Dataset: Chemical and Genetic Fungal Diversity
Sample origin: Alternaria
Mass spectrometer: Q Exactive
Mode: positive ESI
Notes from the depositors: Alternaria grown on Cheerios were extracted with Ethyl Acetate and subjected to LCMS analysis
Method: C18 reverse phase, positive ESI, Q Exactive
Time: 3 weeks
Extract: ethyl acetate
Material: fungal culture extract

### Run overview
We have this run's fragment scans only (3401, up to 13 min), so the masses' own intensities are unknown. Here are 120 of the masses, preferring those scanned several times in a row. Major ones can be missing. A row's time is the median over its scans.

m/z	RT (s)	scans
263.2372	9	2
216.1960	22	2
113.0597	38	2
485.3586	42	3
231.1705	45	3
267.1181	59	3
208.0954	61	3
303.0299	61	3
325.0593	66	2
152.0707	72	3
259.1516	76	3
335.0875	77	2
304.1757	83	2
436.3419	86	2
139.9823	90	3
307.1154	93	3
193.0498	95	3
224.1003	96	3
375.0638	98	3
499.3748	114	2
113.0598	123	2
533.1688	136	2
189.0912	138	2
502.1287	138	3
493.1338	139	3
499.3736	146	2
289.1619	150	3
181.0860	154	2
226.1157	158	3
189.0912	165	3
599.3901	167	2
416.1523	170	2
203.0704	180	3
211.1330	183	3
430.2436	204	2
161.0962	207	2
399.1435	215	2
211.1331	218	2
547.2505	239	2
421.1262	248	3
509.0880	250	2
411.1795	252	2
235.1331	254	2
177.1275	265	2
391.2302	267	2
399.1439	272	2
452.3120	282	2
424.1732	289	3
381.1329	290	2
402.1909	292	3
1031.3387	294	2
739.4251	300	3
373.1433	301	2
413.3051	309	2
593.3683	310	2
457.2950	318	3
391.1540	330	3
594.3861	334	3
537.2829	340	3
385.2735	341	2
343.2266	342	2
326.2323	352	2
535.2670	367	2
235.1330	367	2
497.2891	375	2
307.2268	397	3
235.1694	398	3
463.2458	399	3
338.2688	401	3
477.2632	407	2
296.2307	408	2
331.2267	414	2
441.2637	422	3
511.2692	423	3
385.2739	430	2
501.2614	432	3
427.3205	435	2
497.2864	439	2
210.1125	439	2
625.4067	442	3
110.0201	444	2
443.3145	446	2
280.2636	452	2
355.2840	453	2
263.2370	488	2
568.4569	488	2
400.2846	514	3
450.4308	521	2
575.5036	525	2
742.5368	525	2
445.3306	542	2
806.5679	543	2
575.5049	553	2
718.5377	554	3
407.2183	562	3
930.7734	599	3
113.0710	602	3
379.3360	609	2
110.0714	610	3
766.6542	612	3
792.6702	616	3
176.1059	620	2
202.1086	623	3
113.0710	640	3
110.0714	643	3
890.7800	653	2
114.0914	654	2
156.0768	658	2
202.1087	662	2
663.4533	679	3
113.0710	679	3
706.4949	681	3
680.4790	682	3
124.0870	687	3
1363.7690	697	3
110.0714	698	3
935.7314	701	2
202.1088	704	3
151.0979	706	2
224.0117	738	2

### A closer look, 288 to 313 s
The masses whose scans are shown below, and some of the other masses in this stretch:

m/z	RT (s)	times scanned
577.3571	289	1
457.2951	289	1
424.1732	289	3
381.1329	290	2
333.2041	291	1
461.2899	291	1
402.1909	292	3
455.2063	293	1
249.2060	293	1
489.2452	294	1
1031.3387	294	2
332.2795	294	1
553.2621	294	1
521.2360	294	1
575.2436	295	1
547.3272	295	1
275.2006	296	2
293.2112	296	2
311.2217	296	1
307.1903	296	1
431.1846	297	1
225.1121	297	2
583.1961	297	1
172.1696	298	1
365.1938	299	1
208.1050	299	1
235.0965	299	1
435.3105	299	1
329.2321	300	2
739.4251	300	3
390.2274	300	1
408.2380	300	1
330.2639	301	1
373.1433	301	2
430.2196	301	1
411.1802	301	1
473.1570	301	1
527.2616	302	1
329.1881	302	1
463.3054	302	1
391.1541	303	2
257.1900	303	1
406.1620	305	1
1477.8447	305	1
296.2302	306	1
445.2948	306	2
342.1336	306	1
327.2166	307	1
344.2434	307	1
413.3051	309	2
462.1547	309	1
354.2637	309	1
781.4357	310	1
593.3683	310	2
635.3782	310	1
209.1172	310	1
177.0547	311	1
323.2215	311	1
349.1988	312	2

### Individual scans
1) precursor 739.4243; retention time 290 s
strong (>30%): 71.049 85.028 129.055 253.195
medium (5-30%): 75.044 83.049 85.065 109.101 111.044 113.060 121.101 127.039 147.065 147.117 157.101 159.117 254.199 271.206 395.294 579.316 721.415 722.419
[M+H]+ of C39H62O13; a weak lead is CC1OC(OC2C(OC3CCC4(C)C(=CCC5C4CCC4(C)C5CC5OC6(CCC(CO)CO6)C(C)C54)C3)OC(CO)C(O)C2O)C(O)C(O)C1O or something close to it.
Assigned peaks: 71.049 C4H7O+; 75.044 C3H7O2+; 83.049 C5H7O+; 85.028 C4H5O2+; 85.065 C5H9O+; 109.101 C8H13+; 111.044 C6H7O2+; 113.060 C6H9O2+; 121.101 C9H13+; 127.039 C6H7O3+; 129.055 C6H9O3+; 147.065 C6H11O4+; 147.117 C11H15+; 157.101 C12H13+; 159.117 C12H15+; 253.195 C19H25+; 271.206 C19H27O+; 395.294 C27H39O2+; 579.316 C31H47O10+; 721.415 C39H61O12+ (loss of H2O)

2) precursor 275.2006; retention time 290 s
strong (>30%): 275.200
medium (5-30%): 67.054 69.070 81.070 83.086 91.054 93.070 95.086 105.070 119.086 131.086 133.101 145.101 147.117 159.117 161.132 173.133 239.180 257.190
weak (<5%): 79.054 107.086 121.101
Composition C18H27O2+; not identified further.
Assigned peaks: 67.054 C5H7+; 69.070 C5H9+; 79.054 C6H7+; 81.070 C6H9+; 83.086 C6H11+; 91.054 C7H7+; 93.070 C7H9+; 95.086 C7H11+; 105.070 C8H9+; 107.086 C8H11+; 119.086 C9H11+; 121.101 C9H13+; 131.086 C10H11+; 133.101 C10H13+; 145.101 C11H13+; 147.117 C11H15+; 159.117 C12H15+; 161.132 C12H17+; 173.133 C13H17+; 239.180 C18H23+ (loss of 2 H2O); 257.190 C18H25O+ (loss of H2O); 275.200 C18H27O2+ (precursor)

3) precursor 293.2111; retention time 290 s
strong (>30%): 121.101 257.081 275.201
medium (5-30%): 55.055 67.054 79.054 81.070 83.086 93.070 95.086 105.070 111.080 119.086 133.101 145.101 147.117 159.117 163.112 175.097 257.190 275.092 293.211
Composition C18H29O3+; not identified further.
Assigned peaks: 55.055 C4H7+; 67.054 C5H7+; 79.054 C6H7+; 81.070 C6H9+; 83.086 C6H11+; 93.070 C7H9+; 95.086 C7H11+; 105.070 C8H9+; 111.080 C7H11O+; 119.086 C9H11+; 121.101 C9H13+; 133.101 C10H13+; 145.101 C11H13+; 147.117 C11H15+; 159.117 C12H15+; 163.112 C11H15O+; 257.190 C18H25O+ (loss of 2 H2O); 275.201 C18H27O2+ (loss of H2O); 293.211 C18H29O3+ (precursor)

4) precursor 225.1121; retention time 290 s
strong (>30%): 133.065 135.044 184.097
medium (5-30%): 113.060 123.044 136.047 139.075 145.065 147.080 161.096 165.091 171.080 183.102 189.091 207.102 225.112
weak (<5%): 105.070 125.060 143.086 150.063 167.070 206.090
Composition C12H17O4+; not identified further.
Assigned peaks: 113.060 C6H9O2+; 123.044 C7H7O2+; 133.065 C9H9O+ (loss of C3H8O3); 135.044 C8H7O2+ (loss of C4H10O2); 139.075 C8H11O2+ (loss of C4H6O2); 145.065 C10H9O+; 147.080 C10H11O+ (loss of C2H6O3); 161.096 C11H13O+ (loss of CH2O2 + H2O); 165.091 C10H13O2+ (loss of C2H4O2); 167.070 C9H11O3+ (loss of C3H6O); 171.080 C12H11O+ (loss of 3 H2O); 183.102 C10H15O3+ (loss of C2H2O); 189.091 C12H13O2+ (loss of 2 H2O); 207.102 C12H15O3+ (loss of H2O); 225.112 C12H17O4+ (precursor)

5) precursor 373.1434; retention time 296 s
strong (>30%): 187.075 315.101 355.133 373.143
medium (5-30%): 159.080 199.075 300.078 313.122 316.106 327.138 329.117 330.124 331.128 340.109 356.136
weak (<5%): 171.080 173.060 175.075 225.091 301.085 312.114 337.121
Composition C24H21O4+; not identified further.
Assigned peaks: 159.080 C11H11O+; 171.080 C12H11O+; 173.060 C11H9O2+; 175.075 C11H11O2+; 187.075 C12H11O2+; 199.075 C13H11O2+; 225.091 C15H13O2+; 300.078 C20H12O3+•; 312.114 C22H16O2+•; 313.122 C22H17O2+ (loss of C2H4O2); 315.101 C21H15O3+ (loss of C3H6O); 327.138 C23H19O2+ (loss of CH2O2); 329.117 C22H17O3+ (loss of C2H4O); 330.124 C22H18O3+•; 337.121 C24H17O2+ (loss of 2 H2O); 340.109 C23H16O3+•; 355.133 C24H19O3+ (loss of H2O); 373.143 C24H21O4+ (precursor)

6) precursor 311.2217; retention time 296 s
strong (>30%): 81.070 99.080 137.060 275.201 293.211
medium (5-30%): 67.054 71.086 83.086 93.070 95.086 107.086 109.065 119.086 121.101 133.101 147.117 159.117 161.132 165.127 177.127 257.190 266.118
Composition C18H31O4+; not identified further.
Assigned peaks: 67.054 C5H7+; 71.086 C5H11+; 81.070 C6H9+; 83.086 C6H11+; 93.070 C7H9+; 95.086 C7H11+; 99.080 C6H11O+; 107.086 C8H11+; 109.065 C7H9O+; 119.086 C9H11+; 121.101 C9H13+; 133.101 C10H13+; 137.060 C8H9O2+; 147.117 C11H15+; 159.117 C12H15+; 161.132 C12H17+; 165.127 C11H17O+; 177.127 C12H17O+; 257.190 C18H25O+ (loss of 3 H2O); 275.201 C18H27O2+ (loss of 2 H2O); 293.211 C18H29O3+ (loss of H2O)

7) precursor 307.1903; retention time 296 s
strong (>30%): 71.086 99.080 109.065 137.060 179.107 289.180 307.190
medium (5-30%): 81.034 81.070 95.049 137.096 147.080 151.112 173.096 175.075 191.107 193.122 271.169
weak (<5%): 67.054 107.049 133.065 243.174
Composition C18H27O4+; not identified further.
Assigned peaks: 67.054 C5H7+; 71.086 C5H11+; 81.034 C5H5O+; 81.070 C6H9+; 95.049 C6H7O+; 99.080 C6H11O+; 107.049 C7H7O+; 109.065 C7H9O+; 133.065 C9H9O+; 137.060 C8H9O2+; 137.096 C9H13O+; 147.080 C10H11O+; 151.112 C10H15O+; 173.096 C12H13O+; 175.075 C11H11O2+; 179.107 C11H15O2+; 191.107 C12H15O2+; 193.122 C12H17O2+; 243.174 C17H23O+ (loss of CH2O2 + H2O); 271.169 C18H23O2+ (loss of 2 H2O); 289.180 C18H25O3+ (loss of H2O); 307.190 C18H27O4+ (precursor)

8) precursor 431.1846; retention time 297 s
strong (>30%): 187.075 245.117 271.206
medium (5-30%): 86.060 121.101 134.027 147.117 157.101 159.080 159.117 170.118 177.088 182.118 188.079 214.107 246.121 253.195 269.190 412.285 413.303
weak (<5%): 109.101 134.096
Low-mass fragments fit 170.118 C9H16NO2+, 159.117 C12H15+, 157.101 C12H13+, 147.117 C11H15+, 121.101 C9H13+, 86.060 C4H8NO+.

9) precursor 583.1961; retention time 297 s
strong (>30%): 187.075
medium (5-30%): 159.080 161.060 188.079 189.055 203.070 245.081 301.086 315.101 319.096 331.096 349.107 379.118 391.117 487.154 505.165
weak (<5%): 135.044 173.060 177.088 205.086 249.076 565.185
Ion formula probably C34H31O9+.
Assigned peaks: 159.080 C11H11O+; 161.060 C10H9O2+; 173.060 C11H9O2+; 187.075 C12H11O2+; 189.055 C11H9O3+; 203.070 C12H11O3+; 245.081 C14H13O4+; 249.076 C13H13O5+; 301.086 C20H13O3+; 315.101 C21H15O3+; 319.096 C20H15O4+; 331.096 C21H15O4+; 349.107 C21H17O5+; 379.118 C22H19O6+; 391.117 C23H19O6+; 487.154 C32H23O5+; 505.165 C32H25O6+ (loss of C2H6O3); 565.185 C34H29O8+ (loss of H2O)

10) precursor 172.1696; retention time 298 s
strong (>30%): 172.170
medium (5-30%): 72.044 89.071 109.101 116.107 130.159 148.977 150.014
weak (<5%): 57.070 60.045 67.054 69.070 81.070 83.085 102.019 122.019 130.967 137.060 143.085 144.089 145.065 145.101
Ion C10H22NO+, likely [M+H]+ of C10H21NO; structure open.

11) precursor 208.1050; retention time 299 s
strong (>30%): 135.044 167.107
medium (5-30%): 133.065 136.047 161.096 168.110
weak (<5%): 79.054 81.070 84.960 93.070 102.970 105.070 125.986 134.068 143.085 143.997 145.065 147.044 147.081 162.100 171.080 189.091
Ion formula probably C12H15O3+. The selected precursor is its M+1 isotope peak.

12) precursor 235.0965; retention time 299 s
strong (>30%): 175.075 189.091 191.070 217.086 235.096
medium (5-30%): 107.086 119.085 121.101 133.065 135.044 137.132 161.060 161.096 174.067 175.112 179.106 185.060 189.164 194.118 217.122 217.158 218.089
Ion C13H15O4+, likely [M+H]+ of C13H14O4; structure open.
Assigned peaks: 107.086 C8H11+; 119.085 C9H11+; 121.101 C9H13+; 133.065 C9H9O+; 135.044 C8H7O2+; 161.060 C10H9O2+ (loss of C3H6O2); 161.096 C11H13O+ (loss of C2H2O3); 174.067 C11H10O2+•; 175.075 C11H11O2+ (loss of C2H4O2); 179.106 C11H15O2+ (loss of C2O2); 185.060 C12H9O2+; 189.091 C12H13O2+ (loss of CH2O2); 191.070 C11H11O3+ (loss of C2H4O); 217.086 C13H13O3+ (loss of H2O); 235.096 C13H15O4+ (precursor)

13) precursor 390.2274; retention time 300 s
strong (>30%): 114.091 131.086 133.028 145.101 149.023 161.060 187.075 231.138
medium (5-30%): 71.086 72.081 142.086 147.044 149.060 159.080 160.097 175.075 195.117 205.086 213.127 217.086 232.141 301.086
Composition C22H32NO5+; not identified further.
Assigned peaks: 71.086 C5H11+; 72.081 C4H10N+; 114.091 C6H12NO+; 131.086 C10H11+; 133.028 C8H5O2+; 142.086 C7H12NO2+; 145.101 C11H13+; 147.044 C9H7O2+; 149.023 C8H5O3+; 149.060 C9H9O2+; 159.080 C11H11O+; 160.097 C7H14NO3+; 161.060 C10H9O2+; 175.075 C11H11O2+; 187.075 C12H11O2+; 195.117 C15H15+; 205.086 C12H13O3+; 213.127 C15H17O+; 217.086 C13H13O3+; 231.138 C15H19O2+

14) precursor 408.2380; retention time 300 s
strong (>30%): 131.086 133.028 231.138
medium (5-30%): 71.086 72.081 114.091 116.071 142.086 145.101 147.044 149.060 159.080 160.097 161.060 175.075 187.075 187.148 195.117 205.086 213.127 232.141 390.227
Ion C22H34NO6+, likely [M+H]+ of C22H33NO6; structure open. Class: Naphthofurans.
Possible structures for C22H33NO6 [M+H]+ (probability): Berkedrimane B, CC(=O)NC(C(=O)OC1CCC(C)(C)C2CC=C3C(=O)OCC3(O)C12C)C(C)C 46%; Minioluteumide D, CC(=O)NC(C(=O)OC1CCC(C)(C)C2CC(O)C3=C(COC3=O)C12C)C(C)C 8%; not listed 46%
Assigned peaks: 71.086 C5H11+; 72.081 C4H10N+; 114.091 C6H12NO+; 116.071 C5H10NO2+; 131.086 C10H11+; 133.028 C8H5O2+; 142.086 C7H12NO2+; 145.101 C11H13+; 147.044 C9H7O2+; 149.060 C9H9O2+; 159.080 C11H11O+; 160.097 C7H14NO3+; 161.060 C10H9O2+; 175.075 C11H11O2+; 187.075 C12H11O2+; 187.148 C14H19+; 195.117 C15H15+; 205.086 C12H13O3+; 213.127 C15H17O+; 231.138 C15H19O2+; 390.227 C22H32NO5+ (loss of H2O)

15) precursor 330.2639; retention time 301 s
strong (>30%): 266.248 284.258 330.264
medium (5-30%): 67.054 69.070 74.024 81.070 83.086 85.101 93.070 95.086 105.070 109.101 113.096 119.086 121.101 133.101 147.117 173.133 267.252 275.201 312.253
Ion C18H36NO4+, likely [M+H]+ of C18H35NO4; structure open.
Possible structures for C18H35NO4 [M+H]+ (probability): 2-aminooctadecanedioic acid, NC(CCCCCCCCCCCCCCCC(=O)O)C(=O)O 19%; not listed 81%
Assigned peaks: 67.054 C5H7+; 69.070 C5H9+; 74.024 C2H4NO2+; 81.070 C6H9+; 83.086 C6H11+; 85.101 C6H13+; 93.070 C7H9+; 95.086 C7H11+; 105.070 C8H9+; 109.101 C8H13+; 113.096 C7H13O+; 119.086 C9H11+; 121.101 C9H13+; 133.101 C10H13+; 147.117 C11H15+; 173.133 C13H17+; 266.248 C17H32NO+ (loss of CH2O2 + H2O); 284.258 C17H34NO2+ (loss of CH2O2); 312.253 C18H34NO3+ (loss of H2O); 330.264 C18H36NO4+ (precursor)

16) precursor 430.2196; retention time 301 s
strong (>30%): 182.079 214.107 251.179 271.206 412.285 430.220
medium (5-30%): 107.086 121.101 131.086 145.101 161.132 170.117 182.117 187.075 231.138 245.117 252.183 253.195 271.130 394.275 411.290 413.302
Comes out with scan 14, and together they fit one molecule, C22H33NO6, as [M+H]+ there and [M+Na]+ here. [M+Na]+ of C22H33NO6; a weak lead is Berkedrimane B, CC(=O)NC(C(=O)OC1CCC(C)(C)C2CC=C3C(=O)OCC3(O)C12C)C(C)C or something close to it.
Possible structures for C22H33NO6 [M+Na]+ (probability): Berkedrimane B, CC(=O)NC(C(=O)OC1CCC(C)(C)C2CC=C3C(=O)OCC3(O)C12C)C(C)C 20%; Minioluteumide E, CC(=O)NC(C(=O)OC1CC2C(C)(C)CCC(O)C2(C)C2=C1C(=O)OC2)C(C)C 4%; Minioluteumide D, CC(=O)NC(C(=O)OC1CCC(C)(C)C2CC(O)C3=C(COC3=O)C12C)C(C)C 3%; not listed 73%
Assigned peaks: 107.086 C8H11+; 121.101 C9H13+; 131.086 C10H11+; 145.101 C11H13+; 161.132 C12H17+; 170.117 C9H16NO2+; 182.079 C7H13NNaO3+; 182.117 C10H16NO2+; 187.075 C12H11O2+; 214.107 C10H16NO4+; 231.138 C15H19O2+; 245.117 C15H17O3+; 251.179 C19H23+; 253.195 C19H25+; 271.130 C15H20NaO3+; 271.206 C19H27O+; 430.220 C22H33NNaO6+ (precursor)

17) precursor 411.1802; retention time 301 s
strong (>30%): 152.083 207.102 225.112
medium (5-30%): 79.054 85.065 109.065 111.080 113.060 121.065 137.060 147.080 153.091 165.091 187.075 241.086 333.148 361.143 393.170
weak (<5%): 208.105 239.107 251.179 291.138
Composition C24H27O6+; not identified further.
Assigned peaks: 79.054 C6H7+; 85.065 C5H9O+; 109.065 C7H9O+; 111.080 C7H11O+; 113.060 C6H9O2+; 121.065 C8H9O+; 137.060 C8H9O2+; 147.080 C10H11O+; 152.083 C9H12O2+•; 153.091 C9H13O2+; 165.091 C10H13O2+; 187.075 C12H11O2+; 207.102 C12H15O3+; 225.112 C12H17O4+; 239.107 C16H15O2+; 241.086 C15H13O3+; 251.179 C19H23+; 291.138 C20H19O2+; 333.148 C22H21O3+ (loss of C2H6O3); 361.143 C23H21O4+; 393.170 C24H25O5+ (loss of H2O)

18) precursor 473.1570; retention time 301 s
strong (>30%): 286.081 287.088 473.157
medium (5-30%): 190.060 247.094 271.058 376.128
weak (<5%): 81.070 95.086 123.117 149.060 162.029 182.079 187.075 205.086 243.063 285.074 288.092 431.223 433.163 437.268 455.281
Ion formula probably C26H26NaO7+. This ion alone may not settle the call.
Assigned peaks: 190.060 C9H11NaO3+•; 247.094 C12H16NaO4+; 271.058 C13H12NaO5+; 286.081 C14H15NaO5+•; 287.088 C14H16NaO5+; 473.157 C26H26NaO7+ (precursor)

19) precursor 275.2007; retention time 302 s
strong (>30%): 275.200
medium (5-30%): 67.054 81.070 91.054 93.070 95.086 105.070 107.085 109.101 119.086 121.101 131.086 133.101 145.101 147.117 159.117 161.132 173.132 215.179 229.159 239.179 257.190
Composition C18H27O2+; not identified further.
Assigned peaks: 67.054 C5H7+; 81.070 C6H9+; 91.054 C7H7+; 93.070 C7H9+; 95.086 C7H11+; 105.070 C8H9+; 107.085 C8H11+; 109.101 C8H13+; 119.086 C9H11+; 121.101 C9H13+; 131.086 C10H11+; 133.101 C10H13+; 145.101 C11H13+; 147.117 C11H15+; 159.117 C12H15+; 161.132 C12H17+; 173.132 C13H17+; 215.179 C16H23+ (loss of C2H4O2); 229.159 C16H21O+ (loss of C2H6O); 239.179 C18H23+ (loss of 2 H2O); 257.190 C18H25O+ (loss of H2O); 275.200 C18H27O2+ (precursor)

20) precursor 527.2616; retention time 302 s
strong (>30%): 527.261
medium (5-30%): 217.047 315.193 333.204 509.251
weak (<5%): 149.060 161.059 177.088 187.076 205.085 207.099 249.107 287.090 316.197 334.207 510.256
Ion C28H40NaO8+, likely [M+Na]+ of C28H40O8; structure open.
Assigned peaks: 187.076 C12H11O2+; 205.085 C12H13O3+; 217.047 C10H10NaO4+; 315.193 C18H28NaO3+; 333.204 C18H30NaO4+; 509.251 C28H38NaO7+ (loss of H2O); 527.261 C28H40NaO8+ (precursor)

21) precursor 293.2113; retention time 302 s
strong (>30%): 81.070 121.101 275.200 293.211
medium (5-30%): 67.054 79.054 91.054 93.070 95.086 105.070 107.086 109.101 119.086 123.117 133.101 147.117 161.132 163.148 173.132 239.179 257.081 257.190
Composition C18H29O3+; not identified further.
Assigned peaks: 67.054 C5H7+; 79.054 C6H7+; 81.070 C6H9+; 91.054 C7H7+; 93.070 C7H9+; 95.086 C7H11+; 105.070 C8H9+; 107.086 C8H11+; 109.101 C8H13+; 119.086 C9H11+; 121.101 C9H13+; 123.117 C9H15+; 133.101 C10H13+; 147.117 C11H15+; 161.132 C12H17+; 163.148 C12H19+; 173.132 C13H17+; 239.179 C18H23+ (loss of 3 H2O); 257.190 C18H25O+ (loss of 2 H2O); 275.200 C18H27O2+ (loss of H2O); 293.211 C18H29O3+ (precursor)

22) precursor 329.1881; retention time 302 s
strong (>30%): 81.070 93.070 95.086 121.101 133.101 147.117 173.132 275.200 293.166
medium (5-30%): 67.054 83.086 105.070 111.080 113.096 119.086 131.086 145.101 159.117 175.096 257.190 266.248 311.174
Mass differences fit 2 H2O to 293.166. Low-mass fragments fit 173.132 C13H17+, 159.117 C12H15+, 147.117 C11H15+, 145.101 C11H13+, 133.101 C10H13+, 131.086 C10H11+, 121.101 C9H13+, 119.086 C9H11+, 113.096 C7H13O+, 111.080 C7H11O+, 105.070 C8H9+, 95.086 C7H11+, 93.070 C7H9+, 83.086 C6H11+, 81.070 C6H9+, 67.054 C5H7+.

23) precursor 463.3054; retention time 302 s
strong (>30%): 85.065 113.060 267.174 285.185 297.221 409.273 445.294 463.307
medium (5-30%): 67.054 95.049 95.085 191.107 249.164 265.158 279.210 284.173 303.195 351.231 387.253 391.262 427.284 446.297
Composition C27H43O6+; not identified further.
Assigned peaks: 67.054 C5H7+; 85.065 C5H9O+; 95.049 C6H7O+; 95.085 C7H11+; 113.060 C6H9O2+; 191.107 C12H15O2+; 249.164 C19H21+; 285.185 C19H25O2+; 297.221 C21H29O+; 303.195 C19H27O3+; 351.231 C24H31O2+; 387.253 C24H35O4+ (loss of C3H8O2); 391.262 C27H35O2+; 409.273 C27H37O3+ (loss of 3 H2O); 427.284 C27H39O4+ (loss of 2 H2O); 445.294 C27H41O5+ (loss of H2O); 463.307 C27H43O6+ (precursor)

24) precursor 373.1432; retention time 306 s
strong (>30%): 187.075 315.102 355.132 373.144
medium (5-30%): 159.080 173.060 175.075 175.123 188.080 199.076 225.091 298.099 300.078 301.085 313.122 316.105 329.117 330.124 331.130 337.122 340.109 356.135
Composition C24H21O4+; not identified further.
Assigned peaks: 159.080 C11H11O+; 173.060 C11H9O2+; 175.075 C11H11O2+; 187.075 C12H11O2+; 199.076 C13H11O2+; 225.091 C15H13O2+; 300.078 C20H12O3+•; 313.122 C22H17O2+ (loss of C2H4O2); 315.102 C21H15O3+ (loss of C3H6O); 329.117 C22H17O3+ (loss of C2H4O); 330.124 C22H18O3+•; 337.122 C24H17O2+ (loss of 2 H2O); 340.109 C23H16O3+•; 355.132 C24H19O3+ (loss of H2O); 373.144 C24H21O4+ (precursor)

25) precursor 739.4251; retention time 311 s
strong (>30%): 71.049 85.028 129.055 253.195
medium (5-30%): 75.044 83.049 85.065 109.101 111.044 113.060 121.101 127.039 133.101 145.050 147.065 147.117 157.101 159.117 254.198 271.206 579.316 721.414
[M+H]+ of C39H62O13; a weak lead is CC1OC(OC2C(OC3CCC4(C)C(=CCC5C4CCC4(C)C5CC5OC6(CCC(CO)CO6)C(C)C54)C3)OC(CO)C(O)C2O)C(O)C(O)C1O or something close to it. Class: Steroids and steroid derivatives.
Assigned peaks: 71.049 C4H7O+; 75.044 C3H7O2+; 83.049 C5H7O+; 85.028 C4H5O2+; 85.065 C5H9O+; 109.101 C8H13+; 111.044 C6H7O2+; 113.060 C6H9O2+; 121.101 C9H13+; 127.039 C6H7O3+; 129.055 C6H9O3+; 133.101 C10H13+; 145.050 C6H9O4+; 147.065 C6H11O4+; 147.117 C11H15+; 157.101 C12H13+; 159.117 C12H15+; 253.195 C19H25+; 271.206 C19H27O+; 579.316 C31H47O10+; 721.414 C39H61O12+ (loss of H2O)

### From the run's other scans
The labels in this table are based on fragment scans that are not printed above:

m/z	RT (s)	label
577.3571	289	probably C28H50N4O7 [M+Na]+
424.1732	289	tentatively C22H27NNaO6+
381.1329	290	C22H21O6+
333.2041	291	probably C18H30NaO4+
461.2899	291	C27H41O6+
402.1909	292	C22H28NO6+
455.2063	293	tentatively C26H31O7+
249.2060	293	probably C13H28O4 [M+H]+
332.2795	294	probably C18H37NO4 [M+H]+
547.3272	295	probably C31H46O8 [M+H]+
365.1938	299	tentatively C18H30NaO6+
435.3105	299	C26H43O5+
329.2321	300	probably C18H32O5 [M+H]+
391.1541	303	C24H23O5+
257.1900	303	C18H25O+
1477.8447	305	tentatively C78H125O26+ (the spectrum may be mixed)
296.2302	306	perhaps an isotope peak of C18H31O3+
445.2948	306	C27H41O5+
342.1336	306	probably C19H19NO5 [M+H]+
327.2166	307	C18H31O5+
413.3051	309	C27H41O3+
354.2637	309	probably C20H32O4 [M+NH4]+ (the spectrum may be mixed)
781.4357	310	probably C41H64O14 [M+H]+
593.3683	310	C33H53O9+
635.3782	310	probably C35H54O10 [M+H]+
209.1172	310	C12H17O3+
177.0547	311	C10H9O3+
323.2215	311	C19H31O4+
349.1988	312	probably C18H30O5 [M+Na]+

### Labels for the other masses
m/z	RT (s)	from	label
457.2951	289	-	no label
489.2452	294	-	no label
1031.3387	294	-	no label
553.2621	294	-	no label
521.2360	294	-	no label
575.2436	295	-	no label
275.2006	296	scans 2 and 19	C18H27O2+
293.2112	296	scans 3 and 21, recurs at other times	C18H29O3+ (perhaps background, or a peak's tail)
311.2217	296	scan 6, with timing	probably [M+H-H2O]+ of the molecule that gives 329.2321 (C18H32O5)
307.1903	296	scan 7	C18H27O4+
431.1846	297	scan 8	no label
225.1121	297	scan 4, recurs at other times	C12H17O4+ (perhaps background, or a peak's tail)
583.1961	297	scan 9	tentatively C34H31O9+
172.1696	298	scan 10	probably C10H21NO [M+H]+
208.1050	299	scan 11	perhaps an isotope peak of C12H15O3+
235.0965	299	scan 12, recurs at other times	probably C13H14O4 [M+H]+ (perhaps background, or a peak's tail)
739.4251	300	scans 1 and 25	tentatively CC1OC(OC2C(OC3CCC4(C)C(=CCC5C4CCC4(C)C5CC5OC6(CCC(CO)CO6)C(C)C54)C3)OC(CO)C(O)C2O)C(O)C(O)C1O or an isomer, C39H62O13 [M+H]+
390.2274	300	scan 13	C22H32NO5+
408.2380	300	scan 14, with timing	probably [M+H]+ of the molecule that gives 430.2196 (tentatively Berkedrimane B or an isomer)
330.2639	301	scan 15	probably C18H35NO4 [M+H]+
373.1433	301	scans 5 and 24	C24H21O4+
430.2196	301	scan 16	tentatively Berkedrimane B or an isomer, C22H33NO6 [M+Na]+
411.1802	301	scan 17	C24H27O6+
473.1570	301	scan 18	tentatively C26H26NaO7+
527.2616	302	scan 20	probably C28H40O8 [M+Na]+
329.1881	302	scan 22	no label
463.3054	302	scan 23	C27H43O6+
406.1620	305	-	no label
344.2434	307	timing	probably [M+NH4]+ of the molecule that gives 349.1988 (C18H30O5)
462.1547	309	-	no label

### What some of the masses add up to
- At 300 s, 2 masses probably come from one molecule, C18H32O5: 329.2321 [M+H]+ and 311.2217 [M+H-H2O]+.
- At 301 s, 2 masses probably come from one molecule, tentatively Berkedrimane B or an isomer (C22H33NO6): 430.2196 [M+Na]+ and 408.2380 [M+H]+.
- At 312 s, 2 masses probably come from one molecule, C18H30O5: 349.1988 [M+Na]+ and 344.2434 [M+NH4]+.